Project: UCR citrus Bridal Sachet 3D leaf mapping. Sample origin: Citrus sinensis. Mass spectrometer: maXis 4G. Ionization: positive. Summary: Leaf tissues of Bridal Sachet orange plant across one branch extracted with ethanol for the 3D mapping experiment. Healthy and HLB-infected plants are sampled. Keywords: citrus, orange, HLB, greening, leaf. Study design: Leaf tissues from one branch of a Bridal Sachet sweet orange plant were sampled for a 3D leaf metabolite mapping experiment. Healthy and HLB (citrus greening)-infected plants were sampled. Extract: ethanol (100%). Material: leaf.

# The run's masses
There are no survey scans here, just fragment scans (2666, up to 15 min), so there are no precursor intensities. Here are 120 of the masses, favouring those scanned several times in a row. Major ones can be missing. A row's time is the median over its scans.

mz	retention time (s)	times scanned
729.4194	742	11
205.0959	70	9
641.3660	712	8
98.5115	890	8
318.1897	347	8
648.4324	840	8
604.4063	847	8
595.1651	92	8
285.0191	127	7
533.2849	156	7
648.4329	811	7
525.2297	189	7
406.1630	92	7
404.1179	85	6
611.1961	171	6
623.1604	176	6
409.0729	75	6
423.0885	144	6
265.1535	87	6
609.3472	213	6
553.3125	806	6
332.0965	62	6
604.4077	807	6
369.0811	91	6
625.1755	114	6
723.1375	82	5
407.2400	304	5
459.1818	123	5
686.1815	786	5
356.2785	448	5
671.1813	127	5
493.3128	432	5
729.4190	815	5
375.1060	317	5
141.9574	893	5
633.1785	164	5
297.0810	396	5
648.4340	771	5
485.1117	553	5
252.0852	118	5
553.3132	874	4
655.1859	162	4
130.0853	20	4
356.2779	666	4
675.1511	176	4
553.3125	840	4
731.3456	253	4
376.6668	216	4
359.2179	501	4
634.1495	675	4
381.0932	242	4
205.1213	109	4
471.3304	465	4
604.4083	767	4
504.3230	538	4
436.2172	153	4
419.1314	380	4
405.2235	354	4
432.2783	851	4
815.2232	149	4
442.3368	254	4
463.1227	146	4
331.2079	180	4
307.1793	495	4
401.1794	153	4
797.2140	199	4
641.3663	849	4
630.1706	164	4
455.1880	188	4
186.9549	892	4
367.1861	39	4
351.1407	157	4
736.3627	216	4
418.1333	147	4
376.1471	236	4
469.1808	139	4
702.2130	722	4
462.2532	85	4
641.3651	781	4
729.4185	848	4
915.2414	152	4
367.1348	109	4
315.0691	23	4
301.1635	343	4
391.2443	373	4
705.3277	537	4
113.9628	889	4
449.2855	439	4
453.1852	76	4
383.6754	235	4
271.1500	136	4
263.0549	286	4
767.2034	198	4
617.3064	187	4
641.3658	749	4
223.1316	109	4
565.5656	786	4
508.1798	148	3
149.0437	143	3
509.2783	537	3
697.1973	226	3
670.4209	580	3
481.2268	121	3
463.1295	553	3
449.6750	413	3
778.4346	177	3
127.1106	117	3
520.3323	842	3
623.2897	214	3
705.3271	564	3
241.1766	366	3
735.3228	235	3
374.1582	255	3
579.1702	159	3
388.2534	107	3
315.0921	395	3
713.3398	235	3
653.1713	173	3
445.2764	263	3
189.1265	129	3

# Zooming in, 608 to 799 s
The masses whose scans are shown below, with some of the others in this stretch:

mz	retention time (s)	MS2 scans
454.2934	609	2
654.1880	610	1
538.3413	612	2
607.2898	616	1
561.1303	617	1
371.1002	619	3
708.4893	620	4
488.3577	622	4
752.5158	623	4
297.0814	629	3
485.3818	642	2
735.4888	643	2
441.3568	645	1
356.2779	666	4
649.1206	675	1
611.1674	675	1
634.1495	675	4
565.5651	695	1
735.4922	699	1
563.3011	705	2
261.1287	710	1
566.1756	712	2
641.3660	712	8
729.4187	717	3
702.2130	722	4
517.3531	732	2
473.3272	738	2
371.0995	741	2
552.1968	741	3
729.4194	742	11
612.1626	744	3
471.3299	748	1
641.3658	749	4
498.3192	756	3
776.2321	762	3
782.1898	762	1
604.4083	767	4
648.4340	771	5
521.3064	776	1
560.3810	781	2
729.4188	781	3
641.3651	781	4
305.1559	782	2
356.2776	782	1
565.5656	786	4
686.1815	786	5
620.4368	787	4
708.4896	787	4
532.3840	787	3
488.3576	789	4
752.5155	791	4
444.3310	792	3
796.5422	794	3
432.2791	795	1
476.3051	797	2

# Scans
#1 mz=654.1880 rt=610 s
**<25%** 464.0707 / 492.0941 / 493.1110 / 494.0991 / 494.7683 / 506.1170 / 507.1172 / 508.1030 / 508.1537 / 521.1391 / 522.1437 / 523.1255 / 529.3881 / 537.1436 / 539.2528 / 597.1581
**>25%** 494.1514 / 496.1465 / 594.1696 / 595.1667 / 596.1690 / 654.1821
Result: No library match. Formula: undetermined. Mass differences fit C2H4O2 to 594.1696, C5H8O4 to 522.1437.

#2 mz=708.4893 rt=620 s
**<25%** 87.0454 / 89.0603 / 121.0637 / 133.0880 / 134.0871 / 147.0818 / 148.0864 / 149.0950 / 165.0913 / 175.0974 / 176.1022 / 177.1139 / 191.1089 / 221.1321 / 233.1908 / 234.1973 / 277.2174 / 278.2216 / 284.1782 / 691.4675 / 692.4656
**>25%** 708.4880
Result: Composition C36H70NO12+; not identified further. A better scan would help confirm this.
Assigned peaks:
- 708.4880 C36H70NO12+ (precursor)
- 691.4675 C36H67O12+ (NH3 lost)
- 277.2174 C18H29O2+
- 233.1908 C16H25O+
- 221.1321 C17H17+
- 175.0974 C8H15O4+
- 165.0913 C10H13O2+
- 149.0950 C10H13O+
- 121.0637 C8H9O+
- 89.0603 C4H9O2+
- 87.0454 C4H7O2+

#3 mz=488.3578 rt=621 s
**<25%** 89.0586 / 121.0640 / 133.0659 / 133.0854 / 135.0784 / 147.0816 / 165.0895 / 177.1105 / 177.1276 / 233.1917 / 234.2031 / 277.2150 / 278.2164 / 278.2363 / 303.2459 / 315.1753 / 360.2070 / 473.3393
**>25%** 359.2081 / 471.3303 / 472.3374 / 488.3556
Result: Likely CC(C)(C)CC(C)(C)c1ccc(OCCOCCOCCOCCOCCOCCO)cc1 (C26H46O7, [M+NH4]+). Class: Benzene and substituted derivatives.
Assigned peaks:
- 488.3556 C26H50NO7+ (precursor)
- 471.3303 C26H47O7+ (NH3 lost)
- 359.2081 C18H31O7+
- 233.1917 C16H25O+
- 177.1276 C12H17O+
- 165.0895 C10H13O2+
- 147.0816 C10H11O+
- 121.0640 C8H9O+
Chance of each structure for C26H46O7 [M+NH4]+:
- CC(C)(C)CC(C)(C)c1ccc(OCCOCCOCCOCCOCCOCCO)cc1 (75%)
- something else (25%)

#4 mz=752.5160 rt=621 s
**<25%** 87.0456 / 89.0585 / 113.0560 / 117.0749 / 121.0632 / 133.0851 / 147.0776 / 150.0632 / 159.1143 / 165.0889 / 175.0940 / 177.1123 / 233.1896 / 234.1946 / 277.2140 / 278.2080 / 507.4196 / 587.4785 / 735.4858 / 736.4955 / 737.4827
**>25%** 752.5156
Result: Ion formula probably C38H74NO13+.
Assigned peaks:
- 752.5156 C38H74NO13+ (precursor)
- 735.4858 C38H71O13+ (NH3 lost)
- 507.4196 C28H59O7+
- 277.2140 C18H29O2+
- 233.1896 C16H25O+
- 177.1123 C8H17O4+
- 175.0940 C8H15O4+
- 165.0889 C10H13O2+
- 133.0851 C6H13O3+
- 121.0632 C8H9O+
- 89.0585 C4H9O2+

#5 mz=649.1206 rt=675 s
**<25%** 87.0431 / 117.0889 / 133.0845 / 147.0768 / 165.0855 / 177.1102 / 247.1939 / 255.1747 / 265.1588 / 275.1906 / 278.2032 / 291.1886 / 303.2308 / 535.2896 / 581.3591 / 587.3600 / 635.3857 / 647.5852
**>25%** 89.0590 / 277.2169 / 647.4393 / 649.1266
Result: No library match. Formula: undetermined. Fragments with one fitting formula: 89.0590 C4H9O2+, 87.0431 C4H7O2+. Commonly read as 89.0590 (polyethylene glycol unit), though other structures fit.

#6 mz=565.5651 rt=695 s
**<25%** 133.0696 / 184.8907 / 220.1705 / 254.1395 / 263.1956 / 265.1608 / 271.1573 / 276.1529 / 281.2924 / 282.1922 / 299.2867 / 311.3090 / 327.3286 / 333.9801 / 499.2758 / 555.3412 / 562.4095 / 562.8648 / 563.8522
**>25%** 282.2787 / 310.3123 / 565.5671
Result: [M+H]+ of C36H72N2O2; a weak lead is N-[2-(hexadecanoylamino)ethyl]octadecanamide, CCCCCCCCCCCCCCCCCC(=O)NCCNC(=O)CCCCCCCCCCCCCCC or something close to it. A better scan would help confirm this.
Assigned peaks:
- 565.5671 C36H73N2O2+ (precursor)
- 310.3123 C20H40NO+
- 282.2787 C18H36NO+
- 281.2924 C18H37N2+
- 220.1705 C14H22NO+

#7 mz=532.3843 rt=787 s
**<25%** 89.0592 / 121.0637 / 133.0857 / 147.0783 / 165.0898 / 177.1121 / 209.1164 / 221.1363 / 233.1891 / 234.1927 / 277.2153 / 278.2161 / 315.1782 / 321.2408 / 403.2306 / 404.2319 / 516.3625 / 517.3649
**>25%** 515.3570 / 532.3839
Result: Likely CC(C)(C)CC(C)(C)c1ccc(OCCOCCOCCOCCOCCOCCOCCO)cc1 (C28H50O8, [M+NH4]+). Class: Benzene and substituted derivatives.
Assigned peaks:
- 532.3839 C28H54NO8+ (precursor)
- 515.3570 C28H51O8+ (NH3 lost)
- 403.2306 C20H35O8+
- 277.2153 C18H29O2+
- 233.1891 C16H25O+
- 209.1164 C12H17O3+
- 165.0898 C10H13O2+
- 147.0783 C10H11O+
- 121.0637 C8H9O+
Chance of each structure for C28H50O8 [M+NH4]+:
- CC(C)(C)CC(C)(C)c1ccc(OCCOCCOCCOCCOCCOCCOCCO)cc1 (76%)
- CCCCCC(C)(C)c1ccc(OCCOCCOCCOCCOCCOCCOCCO)cc1 (4%)
- something else (20%)

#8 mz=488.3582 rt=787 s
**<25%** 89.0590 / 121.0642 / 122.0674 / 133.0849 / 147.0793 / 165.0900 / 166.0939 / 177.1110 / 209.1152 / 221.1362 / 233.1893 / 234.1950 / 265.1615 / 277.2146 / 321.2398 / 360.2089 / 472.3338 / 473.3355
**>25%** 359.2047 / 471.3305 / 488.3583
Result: Likely CC(C)(C)CC(C)(C)c1ccc(OCCOCCOCCOCCOCCOCCO)cc1 (C26H46O7, [M+NH4]+). Class: Benzene and substituted derivatives.
Assigned peaks:
- 488.3583 C26H50NO7+ (precursor)
- 471.3305 C26H47O7+ (NH3 lost)
- 359.2047 C18H31O7+
- 233.1893 C16H25O+
- 209.1152 C12H17O3+
- 165.0900 C10H13O2+
- 147.0793 C10H11O+
- 121.0642 C8H9O+
Chance of each structure for C26H46O7 [M+NH4]+:
- CC(C)(C)CC(C)(C)c1ccc(OCCOCCOCCOCCOCCOCCO)cc1 (77%)
- something else (23%)

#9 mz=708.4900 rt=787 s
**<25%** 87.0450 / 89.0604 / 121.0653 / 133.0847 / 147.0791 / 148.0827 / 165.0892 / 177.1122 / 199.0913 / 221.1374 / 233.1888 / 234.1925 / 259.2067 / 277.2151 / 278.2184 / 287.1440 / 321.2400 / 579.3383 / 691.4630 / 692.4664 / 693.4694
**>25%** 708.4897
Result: [M+NH4]+ of C36H66O12; best candidate, uncertain: Octoxynol-11, CC(C)(C)CC(C)(C)c1ccc(OCCOCCOCCOCCOCCOCCOCCOCCOCCOCCOCCO)cc1.
Assigned peaks:
- 708.4897 C36H70NO12+ (precursor)
- 691.4630 C36H67O12+ (NH3 lost)
- 579.3383 C28H51O12+
- 321.2400 C20H33O3+
- 287.1440 C21H19O+
- 277.2151 C18H29O2+
- 259.2067 C18H27O+
- 233.1888 C16H25O+
- 221.1374 C10H21O5+
- 177.1122 C8H17O4+
- 165.0892 C10H13O2+
- 147.0791 C10H11O+
- 133.0847 C6H13O3+
- 121.0653 C8H9O+
- 89.0604 C4H9O2+
- 87.0450 C4H7O2+
Chance of each structure for C36H66O12 [M+NH4]+:
- Octoxynol-11, CC(C)(C)CC(C)(C)c1ccc(OCCOCCOCCOCCOCCOCCOCCOCCOCCOCCOCCO)cc1 (51%)
- CCCCCCCCc1ccc(OCCOCCOCCOCCOCCOCCOCCOCCOCCOCCOCCO)cc1 (11%)
- something else (38%)

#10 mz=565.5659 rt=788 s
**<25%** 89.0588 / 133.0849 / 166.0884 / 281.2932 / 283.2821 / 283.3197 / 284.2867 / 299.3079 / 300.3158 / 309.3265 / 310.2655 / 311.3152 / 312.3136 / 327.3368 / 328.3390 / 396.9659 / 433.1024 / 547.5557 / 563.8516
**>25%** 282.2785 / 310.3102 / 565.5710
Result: [M+H]+ of C36H72N2O2; probably N-[2-(hexadecanoylamino)ethyl]octadecanamide, CCCCCCCCCCCCCCCCCC(=O)NCCNC(=O)CCCCCCCCCCCCCCC or a near isomer.
Assigned peaks:
- 565.5710 C36H73N2O2+ (precursor)
- 327.3368 C20H43N2O+
- 310.3102 C20H40NO+
- 309.3265 C20H41N2+
- 299.3079 C18H39N2O+
- 282.2785 C18H36NO+
- 281.2932 C18H37N2+

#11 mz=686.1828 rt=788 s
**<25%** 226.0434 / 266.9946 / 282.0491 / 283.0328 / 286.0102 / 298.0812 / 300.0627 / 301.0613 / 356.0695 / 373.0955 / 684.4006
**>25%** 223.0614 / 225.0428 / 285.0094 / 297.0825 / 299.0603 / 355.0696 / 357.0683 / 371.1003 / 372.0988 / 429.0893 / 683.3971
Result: Reads as siloxane background ion.

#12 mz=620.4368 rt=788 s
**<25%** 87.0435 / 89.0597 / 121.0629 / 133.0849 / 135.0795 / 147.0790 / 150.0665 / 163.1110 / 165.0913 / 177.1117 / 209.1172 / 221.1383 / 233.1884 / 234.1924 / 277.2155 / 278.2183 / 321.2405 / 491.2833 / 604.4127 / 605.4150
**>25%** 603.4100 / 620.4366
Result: [M+NH4]+ of C32H58O10; best candidate, uncertain: Igepal CA, CC(C)(C)CC(C)(C)c1ccc(OCCOCCOCCOCCOCCOCCOCCOCCOCCO)cc1. Class: Benzene and substituted derivatives.
Assigned peaks:
- 620.4366 C32H62NO10+ (precursor)
- 603.4100 C32H59O10+ (NH3 lost)
- 491.2833 C24H43O10+
- 321.2405 C20H33O3+
- 277.2155 C18H29O2+
- 233.1884 C16H25O+
- 221.1383 C10H21O5+
- 177.1117 C8H17O4+
- 165.0913 C10H13O2+
- 147.0790 C10H11O+
- 135.0795 C9H11O+
- 133.0849 C6H13O3+
- 121.0629 C8H9O+
- 89.0597 C4H9O2+
- 87.0435 C4H7O2+
Chance of each structure for C32H58O10 [M+NH4]+:
- Igepal CA, CC(C)(C)CC(C)(C)c1ccc(OCCOCCOCCOCCOCCOCCOCCOCCOCCO)cc1 (59%)
- CCCCCCCCc1ccc(OCCOCCOCCOCCOCCOCCOCCOCCOCCO)cc1 (13%)
- something else (28%)

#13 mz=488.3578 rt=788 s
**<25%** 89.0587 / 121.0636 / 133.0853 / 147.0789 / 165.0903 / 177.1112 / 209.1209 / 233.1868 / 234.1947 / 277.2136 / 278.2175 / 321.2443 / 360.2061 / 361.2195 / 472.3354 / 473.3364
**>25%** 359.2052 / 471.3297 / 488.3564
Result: Likely CC(C)(C)CC(C)(C)c1ccc(OCCOCCOCCOCCOCCOCCO)cc1 (C26H46O7, [M+NH4]+). Class: Benzene and substituted derivatives.
Assigned peaks:
- 471.3297 C26H47O7+ (NH3 lost)
- 359.2052 C18H31O7+
- 233.1868 C16H25O+
- 165.0903 C10H13O2+
- 147.0789 C10H11O+
- 121.0636 C8H9O+
Chance of each structure for C26H46O7 [M+NH4]+:
- CC(C)(C)CC(C)(C)c1ccc(OCCOCCOCCOCCOCCOCCO)cc1 (77%)
- something else (23%)

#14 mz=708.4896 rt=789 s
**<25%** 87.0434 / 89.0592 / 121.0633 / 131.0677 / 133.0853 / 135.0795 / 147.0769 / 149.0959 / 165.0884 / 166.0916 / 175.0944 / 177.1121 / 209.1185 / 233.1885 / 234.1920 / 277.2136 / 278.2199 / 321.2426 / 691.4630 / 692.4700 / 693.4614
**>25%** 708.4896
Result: [M+NH4]+ of C36H66O12; best candidate, uncertain: Octoxynol-11, CC(C)(C)CC(C)(C)c1ccc(OCCOCCOCCOCCOCCOCCOCCOCCOCCOCCOCCO)cc1.
Assigned peaks:
- 691.4630 C36H67O12+ (NH3 lost)
- 321.2426 C20H33O3+
- 277.2136 C18H29O2+
- 233.1885 C16H25O+
- 177.1121 C8H17O4+
- 175.0944 C8H15O4+
- 149.0959 C10H13O+
- 135.0795 C9H11O+
- 133.0853 C6H13O3+
- 121.0633 C8H9O+
- 89.0592 C4H9O2+
- 87.0434 C4H7O2+
Chance of each structure for C36H66O12 [M+NH4]+:
- Octoxynol-11, CC(C)(C)CC(C)(C)c1ccc(OCCOCCOCCOCCOCCOCCOCCOCCOCCOCCOCCO)cc1 (52%)
- CCCCCCCCc1ccc(OCCOCCOCCOCCOCCOCCOCCOCCOCCOCCOCCO)cc1 (11%)
- something else (37%)

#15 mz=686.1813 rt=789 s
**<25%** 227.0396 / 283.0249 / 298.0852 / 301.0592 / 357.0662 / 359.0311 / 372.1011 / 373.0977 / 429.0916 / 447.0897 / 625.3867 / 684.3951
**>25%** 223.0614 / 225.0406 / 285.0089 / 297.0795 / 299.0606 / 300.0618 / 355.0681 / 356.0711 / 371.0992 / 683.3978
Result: Reads as siloxane background ion. A better scan would help confirm this.

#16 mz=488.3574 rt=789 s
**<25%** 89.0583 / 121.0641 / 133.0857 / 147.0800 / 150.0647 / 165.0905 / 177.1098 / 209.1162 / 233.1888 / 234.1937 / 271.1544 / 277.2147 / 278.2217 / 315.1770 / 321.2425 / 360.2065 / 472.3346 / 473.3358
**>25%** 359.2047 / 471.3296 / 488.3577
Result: Likely CC(C)(C)CC(C)(C)c1ccc(OCCOCCOCCOCCOCCOCCO)cc1 (C26H46O7, [M+NH4]+). Class: Benzene and substituted derivatives.
Assigned peaks:
- 488.3577 C26H50NO7+ (precursor)
- 471.3296 C26H47O7+ (NH3 lost)
- 359.2047 C18H31O7+
- 233.1888 C16H25O+
- 209.1162 C12H17O3+
- 165.0905 C10H13O2+
- 121.0641 C8H9O+
Chance of each structure for C26H46O7 [M+NH4]+:
- CC(C)(C)CC(C)(C)c1ccc(OCCOCCOCCOCCOCCOCCO)cc1 (77%)
- something else (23%)

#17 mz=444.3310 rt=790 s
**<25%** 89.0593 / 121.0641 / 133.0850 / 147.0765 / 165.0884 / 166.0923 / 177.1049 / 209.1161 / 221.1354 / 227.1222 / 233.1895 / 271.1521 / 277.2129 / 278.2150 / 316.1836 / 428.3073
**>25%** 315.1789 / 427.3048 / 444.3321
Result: Likely CC(C)(C)CC(C)(C)c1ccc(OCCOCCOCCOCCOCCO)cc1 (C24H42O6, [M+NH4]+). Class: Benzene and substituted derivatives.
Assigned peaks:
- 444.3321 C24H46NO6+ (precursor)
- 427.3048 C24H43O6+ (NH3 lost)
- 315.1789 C16H27O6+
- 233.1895 C16H25O+
- 209.1161 C12H17O3+
- 121.0641 C8H9O+
Chance of each structure for C24H42O6 [M+NH4]+:
- CC(C)(C)CC(C)(C)c1ccc(OCCOCCOCCOCCOCCO)cc1 (74%)
- CCCCCC(C)(C)c1ccc(OCCOCCOCCOCCOCCO)cc1 (5%)
- something else (21%)

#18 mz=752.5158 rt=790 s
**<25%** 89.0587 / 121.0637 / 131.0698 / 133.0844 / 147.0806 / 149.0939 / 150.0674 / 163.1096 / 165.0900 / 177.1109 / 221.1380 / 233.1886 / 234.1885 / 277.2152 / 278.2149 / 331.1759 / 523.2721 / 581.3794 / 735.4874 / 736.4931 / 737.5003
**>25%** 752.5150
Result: [M+NH4]+ of C38H70O13; a weak lead is CC(C)(C)CC(C)(C)c1ccc(OCCOCCOCCOCCOCCOCCOCCOCCOCCOCCOCCOCCO)cc1 or something close to it.
Assigned peaks:
- 752.5150 C38H74NO13+ (precursor)
- 735.4874 C38H71O13+ (NH3 lost)
- 523.2721 C24H43O12+
- 331.1759 C16H27O7+
- 277.2152 C18H29O2+
- 233.1886 C16H25O+
- 221.1380 C10H21O5+
- 177.1109 C8H17O4+
- 165.0900 C10H13O2+
- 163.1096 C11H15O+
- 149.0939 C10H13O+
- 147.0806 C10H11O+
- 133.0844 C6H13O3+
- 131.0698 C6H11O3+
- 121.0637 C8H9O+
- 89.0587 C4H9O2+
Chance of each structure for C38H70O13 [M+NH4]+:
- CC(C)(C)CC(C)(C)c1ccc(OCCOCCOCCOCCOCCOCCOCCOCCOCCOCCOCCOCCO)cc1 (46%)
- CCCCCCCCc1ccc(OCCOCCOCCOCCOCCOCCOCCOCCOCCOCCOCCOCCO)cc1 (12%)
- something else (42%)

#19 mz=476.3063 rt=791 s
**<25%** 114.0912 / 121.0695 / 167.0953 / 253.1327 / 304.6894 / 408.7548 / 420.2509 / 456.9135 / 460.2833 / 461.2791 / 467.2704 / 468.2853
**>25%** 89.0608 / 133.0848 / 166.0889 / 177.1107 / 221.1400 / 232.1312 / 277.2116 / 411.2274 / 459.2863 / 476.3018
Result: Ion formula probably C20H46NO11+.

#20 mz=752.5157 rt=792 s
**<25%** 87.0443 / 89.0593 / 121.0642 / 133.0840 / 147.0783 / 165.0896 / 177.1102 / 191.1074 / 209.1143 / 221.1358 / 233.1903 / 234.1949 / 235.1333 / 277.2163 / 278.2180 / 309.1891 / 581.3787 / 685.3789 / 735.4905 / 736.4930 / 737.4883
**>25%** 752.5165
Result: [M+NH4]+ of C38H70O13; a weak lead is CC(C)(C)CC(C)(C)c1ccc(OCCOCCOCCOCCOCCOCCOCCOCCOCCOCCOCCOCCO)cc1 or something close to it.
Assigned peaks:
- 752.5165 C38H74NO13+ (precursor)
- 735.4905 C38H71O13+ (NH3 lost)
- 309.1891 C14H29O7+
- 277.2163 C18H29O2+
- 235.1333 C14H19O3+
- 233.1903 C16H25O+
- 221.1358 C10H21O5+
- 209.1143 C12H17O3+
- 191.1074 C12H15O2+
- 177.1102 C8H17O4+
- 165.0896 C10H13O2+
- 147.0783 C10H11O+
- 133.0840 C6H13O3+
- 121.0642 C8H9O+
- 89.0593 C4H9O2+
- 87.0443 C4H7O2+
Chance of each structure for C38H70O13 [M+NH4]+:
- CC(C)(C)CC(C)(C)c1ccc(OCCOCCOCCOCCOCCOCCOCCOCCOCCOCCOCCOCCO)cc1 (47%)
- CCCCCCCCc1ccc(OCCOCCOCCOCCOCCOCCOCCOCCOCCOCCOCCOCCO)cc1 (12%)
- something else (41%)

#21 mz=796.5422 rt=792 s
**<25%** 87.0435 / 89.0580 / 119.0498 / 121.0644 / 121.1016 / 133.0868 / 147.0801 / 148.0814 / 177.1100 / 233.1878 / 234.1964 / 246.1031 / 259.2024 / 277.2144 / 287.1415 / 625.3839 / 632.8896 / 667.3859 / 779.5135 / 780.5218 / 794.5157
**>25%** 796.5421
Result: [M+NH4]+ of C40H74O14; a weak lead is Triton X-100.13, CC(C)(C)CC(C)(C)c1ccc(OCCOCCOCCOCCOCCOCCOCCOCCOCCOCCOCCOCCOCCO)cc1 or something close to it.
Assigned peaks:
- 796.5421 C40H78NO14+ (precursor)
- 779.5135 C40H75O14+ (NH3 lost)
- 667.3859 C32H59O14+
- 625.3839 C30H57O13+
- 287.1415 C21H19O+
- 277.2144 C18H29O2+
- 259.2024 C18H27O+
- 233.1878 C16H25O+
- 177.1100 C8H17O4+
- 147.0801 C10H11O+
- 133.0868 C6H13O3+
- 121.1016 C9H13+
- 121.0644 C8H9O+
- 119.0498 C8H7O+
- 89.0580 C4H9O2+
- 87.0435 C4H7O2+
Chance of each structure for C40H74O14 [M+NH4]+:
- Triton X-100.13, CC(C)(C)CC(C)(C)c1ccc(OCCOCCOCCOCCOCCOCCOCCOCCOCCOCCOCCOCCOCCO)cc1 (49%)
- CCCCCCCCc1ccc(OCCOCCOCCOCCOCCOCCOCCOCCOCCOCCOCCOCCOCCO)cc1 (11%)
- something else (40%)

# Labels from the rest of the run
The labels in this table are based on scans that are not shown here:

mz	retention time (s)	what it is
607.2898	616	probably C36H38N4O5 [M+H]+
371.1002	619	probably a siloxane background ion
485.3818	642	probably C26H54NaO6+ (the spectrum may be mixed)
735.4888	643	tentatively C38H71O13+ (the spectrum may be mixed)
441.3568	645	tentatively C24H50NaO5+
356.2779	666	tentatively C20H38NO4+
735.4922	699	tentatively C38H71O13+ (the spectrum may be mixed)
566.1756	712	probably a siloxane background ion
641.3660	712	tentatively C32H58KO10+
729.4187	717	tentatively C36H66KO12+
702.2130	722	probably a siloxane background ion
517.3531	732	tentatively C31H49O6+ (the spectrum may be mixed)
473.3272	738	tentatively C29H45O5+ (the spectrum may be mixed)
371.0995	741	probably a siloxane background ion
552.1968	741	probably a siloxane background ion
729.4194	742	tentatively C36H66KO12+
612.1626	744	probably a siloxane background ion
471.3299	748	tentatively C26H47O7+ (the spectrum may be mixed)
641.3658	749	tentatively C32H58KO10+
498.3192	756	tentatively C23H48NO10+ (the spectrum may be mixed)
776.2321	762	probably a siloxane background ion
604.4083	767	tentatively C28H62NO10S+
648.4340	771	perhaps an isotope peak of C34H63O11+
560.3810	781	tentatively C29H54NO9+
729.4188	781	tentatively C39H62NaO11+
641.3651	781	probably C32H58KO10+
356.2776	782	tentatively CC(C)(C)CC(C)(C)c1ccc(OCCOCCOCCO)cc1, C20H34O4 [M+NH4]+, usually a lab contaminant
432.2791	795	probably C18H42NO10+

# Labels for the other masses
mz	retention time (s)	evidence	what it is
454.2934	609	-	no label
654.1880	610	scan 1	no label
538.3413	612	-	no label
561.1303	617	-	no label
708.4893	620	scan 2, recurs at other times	probably C36H70NO12+ (perhaps background, or a peak's tail)
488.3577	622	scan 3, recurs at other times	likely CC(C)(C)CC(C)(C)c1ccc(OCCOCCOCCOCCOCCOCCO)cc1, C26H46O7 [M+NH4]+, usually a lab contaminant (perhaps background, or a peak's tail)
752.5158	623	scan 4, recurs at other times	tentatively C38H74NO13+ (perhaps background, or a peak's tail)
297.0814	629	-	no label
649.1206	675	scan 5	no label
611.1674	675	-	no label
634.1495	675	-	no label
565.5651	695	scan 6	tentatively N-[2-(hexadecanoylamino)ethyl]octadecanamide or an isomer, C36H72N2O2 [M+H]+, usually a lab contaminant
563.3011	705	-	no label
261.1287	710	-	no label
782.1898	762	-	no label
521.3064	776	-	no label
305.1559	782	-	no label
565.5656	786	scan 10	likely N-[2-(hexadecanoylamino)ethyl]octadecanamide or an isomer, C36H72N2O2 [M+H]+, usually a lab contaminant
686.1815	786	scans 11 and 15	probably a siloxane background ion
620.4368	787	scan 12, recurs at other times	tentatively Igepal CA, C32H58O10 [M+NH4]+, usually a lab contaminant (perhaps background, or a peak's tail)
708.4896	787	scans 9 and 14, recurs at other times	tentatively Octoxynol-11, C36H66O12 [M+NH4]+, usually a lab contaminant (perhaps background, or a peak's tail)
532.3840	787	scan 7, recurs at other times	likely CC(C)(C)CC(C)(C)c1ccc(OCCOCCOCCOCCOCCOCCOCCO)cc1, C28H50O8 [M+NH4]+, usually a lab contaminant (perhaps background, or a peak's tail)
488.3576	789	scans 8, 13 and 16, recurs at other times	likely CC(C)(C)CC(C)(C)c1ccc(OCCOCCOCCOCCOCCOCCO)cc1, C26H46O7 [M+NH4]+, usually a lab contaminant (perhaps background, or a peak's tail)
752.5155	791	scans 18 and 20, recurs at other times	tentatively CC(C)(C)CC(C)(C)c1ccc(OCCOCCOCCOCCOCCOCCOCCOCCOCCOCCOCCOCCO)cc1 or an isomer, C38H70O13 [M+NH4]+, usually a lab contaminant (perhaps background, or a peak's tail)
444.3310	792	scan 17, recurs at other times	likely CC(C)(C)CC(C)(C)c1ccc(OCCOCCOCCOCCOCCO)cc1, C24H42O6 [M+NH4]+, usually a lab contaminant (perhaps background, or a peak's tail)
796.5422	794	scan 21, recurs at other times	tentatively Triton X-100.13 or an isomer, C40H74O14 [M+NH4]+, usually a lab contaminant (perhaps background, or a peak's tail)
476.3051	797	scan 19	tentatively C20H46NO11+